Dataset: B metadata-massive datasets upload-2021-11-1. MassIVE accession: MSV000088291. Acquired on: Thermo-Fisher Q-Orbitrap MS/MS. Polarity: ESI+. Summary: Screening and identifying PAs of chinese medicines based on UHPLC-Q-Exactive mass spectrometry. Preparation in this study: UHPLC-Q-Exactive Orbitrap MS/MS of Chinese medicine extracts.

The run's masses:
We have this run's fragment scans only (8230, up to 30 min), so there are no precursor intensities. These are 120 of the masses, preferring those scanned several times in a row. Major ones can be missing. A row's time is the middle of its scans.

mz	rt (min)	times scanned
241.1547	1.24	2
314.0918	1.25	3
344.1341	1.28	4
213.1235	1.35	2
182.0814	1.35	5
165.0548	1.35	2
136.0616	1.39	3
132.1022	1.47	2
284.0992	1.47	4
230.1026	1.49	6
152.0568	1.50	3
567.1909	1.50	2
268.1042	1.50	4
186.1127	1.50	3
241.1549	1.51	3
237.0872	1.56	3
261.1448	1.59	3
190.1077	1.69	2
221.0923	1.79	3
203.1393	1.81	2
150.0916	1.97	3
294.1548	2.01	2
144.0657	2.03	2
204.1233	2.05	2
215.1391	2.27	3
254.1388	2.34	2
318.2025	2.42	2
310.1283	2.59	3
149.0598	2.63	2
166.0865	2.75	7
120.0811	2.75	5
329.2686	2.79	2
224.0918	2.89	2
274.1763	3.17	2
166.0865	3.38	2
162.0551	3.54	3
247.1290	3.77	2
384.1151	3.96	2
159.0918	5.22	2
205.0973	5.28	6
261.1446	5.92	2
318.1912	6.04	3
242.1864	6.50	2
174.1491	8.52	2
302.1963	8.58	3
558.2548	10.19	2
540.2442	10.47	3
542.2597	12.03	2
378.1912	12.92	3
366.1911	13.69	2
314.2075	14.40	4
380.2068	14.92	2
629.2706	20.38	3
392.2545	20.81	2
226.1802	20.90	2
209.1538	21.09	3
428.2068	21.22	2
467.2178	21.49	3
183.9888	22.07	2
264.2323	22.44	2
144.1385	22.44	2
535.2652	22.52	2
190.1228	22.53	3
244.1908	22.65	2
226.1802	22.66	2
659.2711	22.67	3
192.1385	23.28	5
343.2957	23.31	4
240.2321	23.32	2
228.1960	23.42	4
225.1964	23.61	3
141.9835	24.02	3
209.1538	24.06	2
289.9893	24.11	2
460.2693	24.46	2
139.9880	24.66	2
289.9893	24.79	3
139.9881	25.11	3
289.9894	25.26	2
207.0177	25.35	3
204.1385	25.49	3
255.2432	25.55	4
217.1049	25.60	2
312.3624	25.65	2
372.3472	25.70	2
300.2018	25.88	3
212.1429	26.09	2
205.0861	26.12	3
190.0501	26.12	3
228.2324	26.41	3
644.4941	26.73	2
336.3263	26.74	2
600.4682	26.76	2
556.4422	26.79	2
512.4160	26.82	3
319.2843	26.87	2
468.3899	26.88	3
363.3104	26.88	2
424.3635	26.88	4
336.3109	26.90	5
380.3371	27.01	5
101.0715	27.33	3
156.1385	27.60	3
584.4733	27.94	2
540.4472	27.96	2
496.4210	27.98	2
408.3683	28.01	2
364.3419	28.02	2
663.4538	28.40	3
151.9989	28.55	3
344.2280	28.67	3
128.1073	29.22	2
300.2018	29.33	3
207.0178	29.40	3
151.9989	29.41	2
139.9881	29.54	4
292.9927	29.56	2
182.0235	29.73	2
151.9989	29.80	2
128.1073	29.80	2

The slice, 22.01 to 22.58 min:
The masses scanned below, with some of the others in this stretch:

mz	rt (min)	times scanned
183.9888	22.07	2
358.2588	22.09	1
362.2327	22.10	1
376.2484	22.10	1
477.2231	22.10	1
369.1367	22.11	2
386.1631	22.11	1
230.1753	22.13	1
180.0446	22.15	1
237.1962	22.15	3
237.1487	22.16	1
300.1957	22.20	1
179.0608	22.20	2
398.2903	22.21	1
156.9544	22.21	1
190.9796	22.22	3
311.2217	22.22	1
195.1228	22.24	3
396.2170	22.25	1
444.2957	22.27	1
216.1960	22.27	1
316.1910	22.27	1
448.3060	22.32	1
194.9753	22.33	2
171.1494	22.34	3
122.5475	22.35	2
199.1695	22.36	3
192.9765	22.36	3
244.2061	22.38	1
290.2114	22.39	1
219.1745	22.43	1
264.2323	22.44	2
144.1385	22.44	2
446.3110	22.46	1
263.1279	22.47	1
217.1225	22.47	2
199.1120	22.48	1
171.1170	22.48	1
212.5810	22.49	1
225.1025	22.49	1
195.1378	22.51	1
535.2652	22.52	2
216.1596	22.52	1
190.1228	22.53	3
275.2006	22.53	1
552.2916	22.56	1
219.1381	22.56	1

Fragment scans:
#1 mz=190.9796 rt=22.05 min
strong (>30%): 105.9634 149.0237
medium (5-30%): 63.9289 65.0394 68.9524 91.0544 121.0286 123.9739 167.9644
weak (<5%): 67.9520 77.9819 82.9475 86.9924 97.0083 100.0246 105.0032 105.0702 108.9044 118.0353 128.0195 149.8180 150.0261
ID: Probably not a sample metabolite as such: calcium adduct ion, CaC3H7N2O3S+.

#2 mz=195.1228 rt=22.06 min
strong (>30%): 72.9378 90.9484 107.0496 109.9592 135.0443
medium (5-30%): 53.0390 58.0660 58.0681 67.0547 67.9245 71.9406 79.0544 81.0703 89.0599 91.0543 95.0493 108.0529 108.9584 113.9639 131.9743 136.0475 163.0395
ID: Ion formula probably C8H19O5+. Some main peaks are unassigned, so the spectrum may be mixed.

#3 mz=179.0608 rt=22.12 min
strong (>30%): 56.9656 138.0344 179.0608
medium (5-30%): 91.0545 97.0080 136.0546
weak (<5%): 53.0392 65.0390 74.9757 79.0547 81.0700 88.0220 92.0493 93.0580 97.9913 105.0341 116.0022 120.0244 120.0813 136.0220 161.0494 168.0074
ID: Losses from the precursor: HNCO to 136.0546. Low-mass fragments fit 91.0545 C7H7+. No confident formula. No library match.

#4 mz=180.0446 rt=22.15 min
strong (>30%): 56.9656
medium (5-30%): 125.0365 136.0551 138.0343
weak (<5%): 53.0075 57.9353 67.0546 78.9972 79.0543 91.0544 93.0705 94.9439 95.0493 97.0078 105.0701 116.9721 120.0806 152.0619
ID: Losses from the precursor: C2H2O to 138.0343, CO2 to 136.0551. No confident formula. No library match.

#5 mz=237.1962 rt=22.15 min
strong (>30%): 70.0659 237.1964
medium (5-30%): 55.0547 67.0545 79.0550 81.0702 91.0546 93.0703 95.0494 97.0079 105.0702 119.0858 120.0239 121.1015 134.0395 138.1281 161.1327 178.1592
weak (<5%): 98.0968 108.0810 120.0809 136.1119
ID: Likely formula C14H24N2O ([M+H]+, ion C14H25N2O+).
Fragment ions: 237.1964 C14H25N2O+ precursor | 178.1592 C12H20N+ (C2H5NO lost) | 161.1327 C12H17+ (C2H8N2O lost) | 138.1281 C9H16N+ (C5H9NO lost) | 136.1119 C9H14N+ (C5H11NO lost) | 121.1015 C9H13+ (C5H12N2O lost) | 120.0809 C8H10N+ (C6H15NO lost) | 119.0858 C9H11+ (C5H14N2O lost) | 108.0810 C7H10N+ (C7H15NO lost) | 105.0702 C8H9+ (C6H16N2O lost) | 98.0968 C6H12N+ (C8H13NO lost) | 95.0494 C6H7O+ (C8H18N2 lost) | 93.0703 C7H9+ (C7H16N2O lost) | 91.0546 C7H7+ (C7H18N2O lost) | 81.0702 C6H9+ (C8H16N2O lost) | 79.0550 C6H7+ (C8H18N2O lost) | 70.0659 C4H8N+ (C10H17NO lost) | 67.0545 C5H7+ (C9H18N2O lost) | 55.0547 C4H7+ (C10H18N2O lost)

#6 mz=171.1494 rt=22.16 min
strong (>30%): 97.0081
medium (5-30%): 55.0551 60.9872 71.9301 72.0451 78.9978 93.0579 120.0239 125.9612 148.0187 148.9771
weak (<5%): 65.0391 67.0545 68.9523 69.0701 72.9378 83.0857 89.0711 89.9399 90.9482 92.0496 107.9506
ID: Ion formula probably C9H19N2O+. The call may need more than this one scan. Some main peaks are unassigned, so the spectrum may be mixed.

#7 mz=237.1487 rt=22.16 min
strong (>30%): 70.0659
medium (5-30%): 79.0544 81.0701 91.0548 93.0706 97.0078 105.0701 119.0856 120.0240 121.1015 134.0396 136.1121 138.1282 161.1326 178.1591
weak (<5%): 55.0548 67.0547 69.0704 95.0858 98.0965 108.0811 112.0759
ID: Low-mass fragments fit 161.1326 C12H17+, 121.1015 C9H13+, 119.0856 C9H11+, 105.0701 C8H9+, 93.0706 C7H9+, 91.0548 C7H7+, 81.0701 C6H9+, 79.0544 C6H7+. No confident formula. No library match.

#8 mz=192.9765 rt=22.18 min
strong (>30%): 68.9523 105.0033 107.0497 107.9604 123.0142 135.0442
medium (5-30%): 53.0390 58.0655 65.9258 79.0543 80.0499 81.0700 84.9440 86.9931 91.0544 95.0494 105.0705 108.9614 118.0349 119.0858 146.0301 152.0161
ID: No confident formula. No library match.

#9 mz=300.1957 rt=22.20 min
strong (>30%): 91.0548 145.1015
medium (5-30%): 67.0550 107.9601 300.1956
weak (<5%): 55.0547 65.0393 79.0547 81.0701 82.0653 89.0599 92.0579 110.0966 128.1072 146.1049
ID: The ion is C19H26NO2+.
Fragment ions: 300.1956 C19H26NO2+ precursor | 145.1015 C11H13+ (C8H13NO2 lost) | 91.0548 C7H7+ | 82.0653 C5H8N+ | 67.0550 C5H7+

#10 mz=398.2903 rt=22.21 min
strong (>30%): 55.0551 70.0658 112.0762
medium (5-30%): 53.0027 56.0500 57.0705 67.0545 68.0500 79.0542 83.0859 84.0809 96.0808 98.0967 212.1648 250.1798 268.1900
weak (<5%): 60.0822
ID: The ion is C22H40NO5+.
Fragment ions: 250.1798 C15H24NO2+ (C7H16O3 lost) | 212.1648 C12H22NO2+ (C10H18O3 lost) | 112.0762 C6H10NO+ | 98.0967 C6H12N+ | 96.0808 C6H10N+ | 84.0809 C5H10N+ | 83.0859 C6H11+ | 79.0542 C6H7+ | 70.0658 C4H8N+ | 68.0500 C4H6N+ | 67.0545 C5H7+ | 57.0705 C4H9+ | 56.0500 C3H6N+ | 55.0551 C4H7+ | 53.0027 C3HO+

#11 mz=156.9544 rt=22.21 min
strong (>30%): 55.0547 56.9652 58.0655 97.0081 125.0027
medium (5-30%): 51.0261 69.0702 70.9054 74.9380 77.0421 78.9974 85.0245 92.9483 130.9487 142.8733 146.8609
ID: No confident formula. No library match.

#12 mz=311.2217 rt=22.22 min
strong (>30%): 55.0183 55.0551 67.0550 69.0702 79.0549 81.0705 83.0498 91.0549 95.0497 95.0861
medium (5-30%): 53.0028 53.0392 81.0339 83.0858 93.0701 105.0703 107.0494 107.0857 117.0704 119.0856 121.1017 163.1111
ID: The ion is C18H31O4+.
Possible structures for C18H30O4 [M+H]+ (probability): Sterebin A, CC(=O)C=CC1C(C)(O)C(O)C(O)C2C(C)(C)CCCC21C 0.24 | not listed 0.76
Fragment ions: 121.1017 C9H13+ (C9H18O4 lost) | 119.0856 C9H11+ (C9H20O4 lost) | 117.0704 C9H9+ | 107.0857 C8H11+ | 107.0494 C7H7O+ | 105.0703 C8H9+ | 95.0861 C7H11+ | 95.0497 C6H7O+ | 93.0701 C7H9+ | 91.0549 C7H7+ | 83.0858 C6H11+ | 83.0498 C5H7O+ | 81.0705 C6H9+ | 81.0339 C5H5O+ | 79.0549 C6H7+ | 69.0702 C5H9+ | 67.0550 C5H7+ | 55.0551 C4H7+ | 55.0183 C3H3O+ | 53.0392 C4H5+ | 53.0028 C3HO+

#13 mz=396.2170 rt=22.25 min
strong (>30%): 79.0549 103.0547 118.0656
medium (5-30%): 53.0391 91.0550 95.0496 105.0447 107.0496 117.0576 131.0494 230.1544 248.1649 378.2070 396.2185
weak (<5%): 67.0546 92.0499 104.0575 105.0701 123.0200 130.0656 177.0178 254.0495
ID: Likely formula C24H29NO4 ([M+H]+, ion C24H30NO4+).
Fragment ions: 396.2185 C24H30NO4+ precursor | 378.2070 C24H28NO3+ (H2O lost) | 248.1649 C15H22NO2+ (C9H8O2 lost) | 230.1544 C15H20NO+ (C9H10O3 lost) | 131.0494 C9H7O+ | 118.0656 C8H8N+ | 107.0496 C7H7O+ | 103.0547 C8H7+ | 95.0496 C6H7O+ | 92.0499 C6H6N+ | 91.0550 C7H7+ | 79.0549 C6H7+ | 53.0391 C4H5+

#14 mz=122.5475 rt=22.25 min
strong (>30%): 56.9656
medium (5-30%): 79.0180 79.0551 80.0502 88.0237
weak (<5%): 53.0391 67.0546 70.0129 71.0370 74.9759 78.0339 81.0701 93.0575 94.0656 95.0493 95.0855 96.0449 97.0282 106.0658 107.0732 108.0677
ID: No confident formula. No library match.

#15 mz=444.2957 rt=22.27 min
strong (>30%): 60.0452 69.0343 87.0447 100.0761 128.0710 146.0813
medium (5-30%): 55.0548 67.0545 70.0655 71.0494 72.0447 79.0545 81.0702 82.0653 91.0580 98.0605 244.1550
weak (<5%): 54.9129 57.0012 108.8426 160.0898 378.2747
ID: Ion formula probably C23H42NO7+.
Fragment ions: 244.1550 C12H22NO4+ | 146.0813 C6H12NO3+ | 128.0710 C6H10NO2+ | 100.0761 C5H10NO+ | 98.0605 C5H8NO+ | 87.0447 C4H7O2+ | 82.0653 C5H8N+ | 81.0702 C6H9+ | 79.0545 C6H7+ | 72.0447 C3H6NO+ | 71.0494 C4H7O+ | 70.0655 C4H8N+ | 69.0343 C4H5O+ | 67.0545 C5H7+ | 60.0452 C2H6NO+ | 55.0548 C4H7+

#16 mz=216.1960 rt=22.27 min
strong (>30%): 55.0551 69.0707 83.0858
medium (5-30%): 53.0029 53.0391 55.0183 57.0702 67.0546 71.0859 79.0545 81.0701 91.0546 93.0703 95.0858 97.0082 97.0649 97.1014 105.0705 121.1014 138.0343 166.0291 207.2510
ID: The ion is C12H26NO2+.
Fragment ions: 121.1014 C9H13+ | 105.0705 C8H9+ | 97.1014 C7H13+ (C5H13NO2 lost) | 97.0649 C6H9O+ | 95.0858 C7H11+ | 93.0703 C7H9+ | 91.0546 C7H7+ | 83.0858 C6H11+ (C6H15NO2 lost) | 81.0701 C6H9+ | 79.0545 C6H7+ | 71.0859 C5H11+ (C7H15NO2 lost) | 69.0707 C5H9+ (C7H17NO2 lost) | 67.0546 C5H7+ | 57.0702 C4H9+ (C8H17NO2 lost) | 55.0551 C4H7+ (C8H19NO2 lost) | 55.0183 C3H3O+ | 53.0391 C4H5+ | 53.0029 C3HO+

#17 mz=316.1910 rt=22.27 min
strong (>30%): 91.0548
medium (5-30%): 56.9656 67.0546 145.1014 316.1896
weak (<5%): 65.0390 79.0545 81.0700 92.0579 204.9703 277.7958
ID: The ion is C19H26NO3+.
Fragment ions: 316.1896 C19H26NO3+ precursor | 145.1014 C11H13+ (C8H13NO3 lost) | 91.0548 C7H7+ | 67.0546 C5H7+

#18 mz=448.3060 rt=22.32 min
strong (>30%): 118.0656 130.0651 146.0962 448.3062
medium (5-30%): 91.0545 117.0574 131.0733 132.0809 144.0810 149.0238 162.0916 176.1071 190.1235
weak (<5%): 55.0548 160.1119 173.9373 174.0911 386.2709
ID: The ion is C26H42NO5+.
Fragment ions: 448.3062 C26H42NO5+ precursor | 386.2709 C24H36NO3+ (C2H6O2 lost) | 190.1235 C12H16NO+ | 176.1071 C11H14NO+ | 174.0911 C11H12NO+ | 162.0916 C10H12NO+ | 160.1119 C11H14N+ | 149.0238 C8H5O3+ | 146.0962 C10H12N+ | 144.0810 C10H10N+ | 132.0809 C9H10N+ | 131.0733 C9H9N+• | 130.0651 C9H8N+ | 118.0656 C8H8N+ | 117.0574 C8H7N+• | 91.0545 C7H7+ | 55.0548 C4H7+

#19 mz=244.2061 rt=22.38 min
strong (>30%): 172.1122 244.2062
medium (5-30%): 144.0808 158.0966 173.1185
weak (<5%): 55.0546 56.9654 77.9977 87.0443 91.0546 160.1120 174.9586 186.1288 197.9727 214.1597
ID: The ion is C17H26N+.
Fragment ions: 244.2062 C17H26N+ precursor | 214.1597 C15H20N+ (C2H6 lost) | 186.1288 C13H16N+ (C4H10 lost) | 172.1122 C12H14N+ (C5H12 lost) | 160.1120 C11H14N+ (C6H12 lost) | 158.0966 C11H12N+ (C6H14 lost) | 144.0808 C10H10N+ (C7H16 lost) | 91.0546 C7H7+ (C10H19N lost)

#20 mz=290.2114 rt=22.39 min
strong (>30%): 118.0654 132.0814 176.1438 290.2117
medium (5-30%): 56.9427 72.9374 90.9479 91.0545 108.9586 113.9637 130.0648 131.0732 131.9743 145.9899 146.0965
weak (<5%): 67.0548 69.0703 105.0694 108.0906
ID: The ion is C18H28NO2+.
Fragment ions: 290.2117 C18H28NO2+ precursor | 176.1438 C12H18N+ (C6H10O2 lost) | 146.0965 C10H12N+ (C8H16O2 lost) | 132.0814 C9H10N+ (C9H18O2 lost) | 130.0648 C9H8N+ (C9H20O2 lost) | 118.0654 C8H8N+ (C10H20O2 lost) | 91.0545 C7H7+ (C11H21NO2 lost) | 69.0703 C5H9+ | 67.0548 C5H7+

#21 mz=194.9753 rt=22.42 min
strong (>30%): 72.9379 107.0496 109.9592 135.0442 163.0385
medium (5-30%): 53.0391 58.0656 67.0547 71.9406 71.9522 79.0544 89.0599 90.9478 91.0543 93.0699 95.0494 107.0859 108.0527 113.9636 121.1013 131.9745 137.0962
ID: No confident formula. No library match.

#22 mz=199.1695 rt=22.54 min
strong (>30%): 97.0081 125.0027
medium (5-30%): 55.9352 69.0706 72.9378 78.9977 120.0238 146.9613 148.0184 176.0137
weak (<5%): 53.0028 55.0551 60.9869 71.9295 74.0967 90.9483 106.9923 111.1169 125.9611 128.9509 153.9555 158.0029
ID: Ion formula probably C12H23O2+. The call may need more than this one scan. Some main peaks are unassigned, so the spectrum may be mixed.

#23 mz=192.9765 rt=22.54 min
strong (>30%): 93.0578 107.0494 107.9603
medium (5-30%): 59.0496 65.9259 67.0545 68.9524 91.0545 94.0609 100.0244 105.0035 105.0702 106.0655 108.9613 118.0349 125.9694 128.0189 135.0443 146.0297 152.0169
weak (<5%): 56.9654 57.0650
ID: No confident formula. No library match.

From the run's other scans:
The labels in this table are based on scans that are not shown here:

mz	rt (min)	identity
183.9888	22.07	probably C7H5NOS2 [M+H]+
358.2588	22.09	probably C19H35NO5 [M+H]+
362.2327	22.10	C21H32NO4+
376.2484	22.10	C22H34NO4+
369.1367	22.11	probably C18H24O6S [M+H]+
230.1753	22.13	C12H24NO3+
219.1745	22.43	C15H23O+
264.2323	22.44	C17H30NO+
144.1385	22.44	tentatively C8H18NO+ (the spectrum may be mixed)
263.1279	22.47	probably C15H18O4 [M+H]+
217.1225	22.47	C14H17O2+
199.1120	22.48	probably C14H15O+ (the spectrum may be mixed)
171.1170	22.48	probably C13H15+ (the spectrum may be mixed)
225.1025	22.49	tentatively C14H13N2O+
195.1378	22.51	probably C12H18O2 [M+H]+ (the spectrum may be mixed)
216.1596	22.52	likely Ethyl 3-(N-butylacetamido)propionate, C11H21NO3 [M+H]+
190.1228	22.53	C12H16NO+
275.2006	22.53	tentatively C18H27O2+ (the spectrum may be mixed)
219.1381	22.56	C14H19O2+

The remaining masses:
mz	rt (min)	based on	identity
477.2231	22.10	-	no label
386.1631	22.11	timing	probably [M+NH4]+ of the molecule that gives 369.1367 (C18H24O6S)
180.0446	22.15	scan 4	no label
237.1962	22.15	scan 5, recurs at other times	probably C14H24N2O [M+H]+ (perhaps background, or a peak's tail)
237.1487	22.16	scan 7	no label
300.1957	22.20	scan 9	C19H26NO2+
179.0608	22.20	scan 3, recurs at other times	no label (perhaps background, or a peak's tail)
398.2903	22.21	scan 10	C22H40NO5+
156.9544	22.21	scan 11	no label
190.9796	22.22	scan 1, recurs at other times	probably a calcium adduct ion (perhaps background, or a peak's tail)
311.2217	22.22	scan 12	C18H31O4+
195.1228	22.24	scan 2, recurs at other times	tentatively C8H19O5+ (the spectrum may be mixed) (perhaps background, or a peak's tail)
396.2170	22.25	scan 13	probably C24H29NO4 [M+H]+
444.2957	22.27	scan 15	tentatively C23H42NO7+
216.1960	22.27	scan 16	C12H26NO2+
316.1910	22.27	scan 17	C19H26NO3+
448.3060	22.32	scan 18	C26H42NO5+
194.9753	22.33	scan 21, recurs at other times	no label (perhaps background, or a peak's tail)
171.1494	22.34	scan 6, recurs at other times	tentatively C9H19N2O+ (the spectrum may be mixed) (perhaps background, or a peak's tail)
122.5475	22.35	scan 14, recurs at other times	no label (perhaps background, or a peak's tail)
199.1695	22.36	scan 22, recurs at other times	tentatively C12H23O2+ (the spectrum may be mixed) (perhaps background, or a peak's tail)
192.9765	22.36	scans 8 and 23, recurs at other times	no label (perhaps background, or a peak's tail)
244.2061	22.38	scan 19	C17H26N+
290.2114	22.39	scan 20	C18H28NO2+
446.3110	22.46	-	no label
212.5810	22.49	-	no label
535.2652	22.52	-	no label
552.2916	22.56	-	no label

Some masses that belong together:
- At 22.11 min, 2 masses probably come from one molecule, C18H24O6S: 369.1367 [M+H]+ and 386.1631 [M+NH4]+.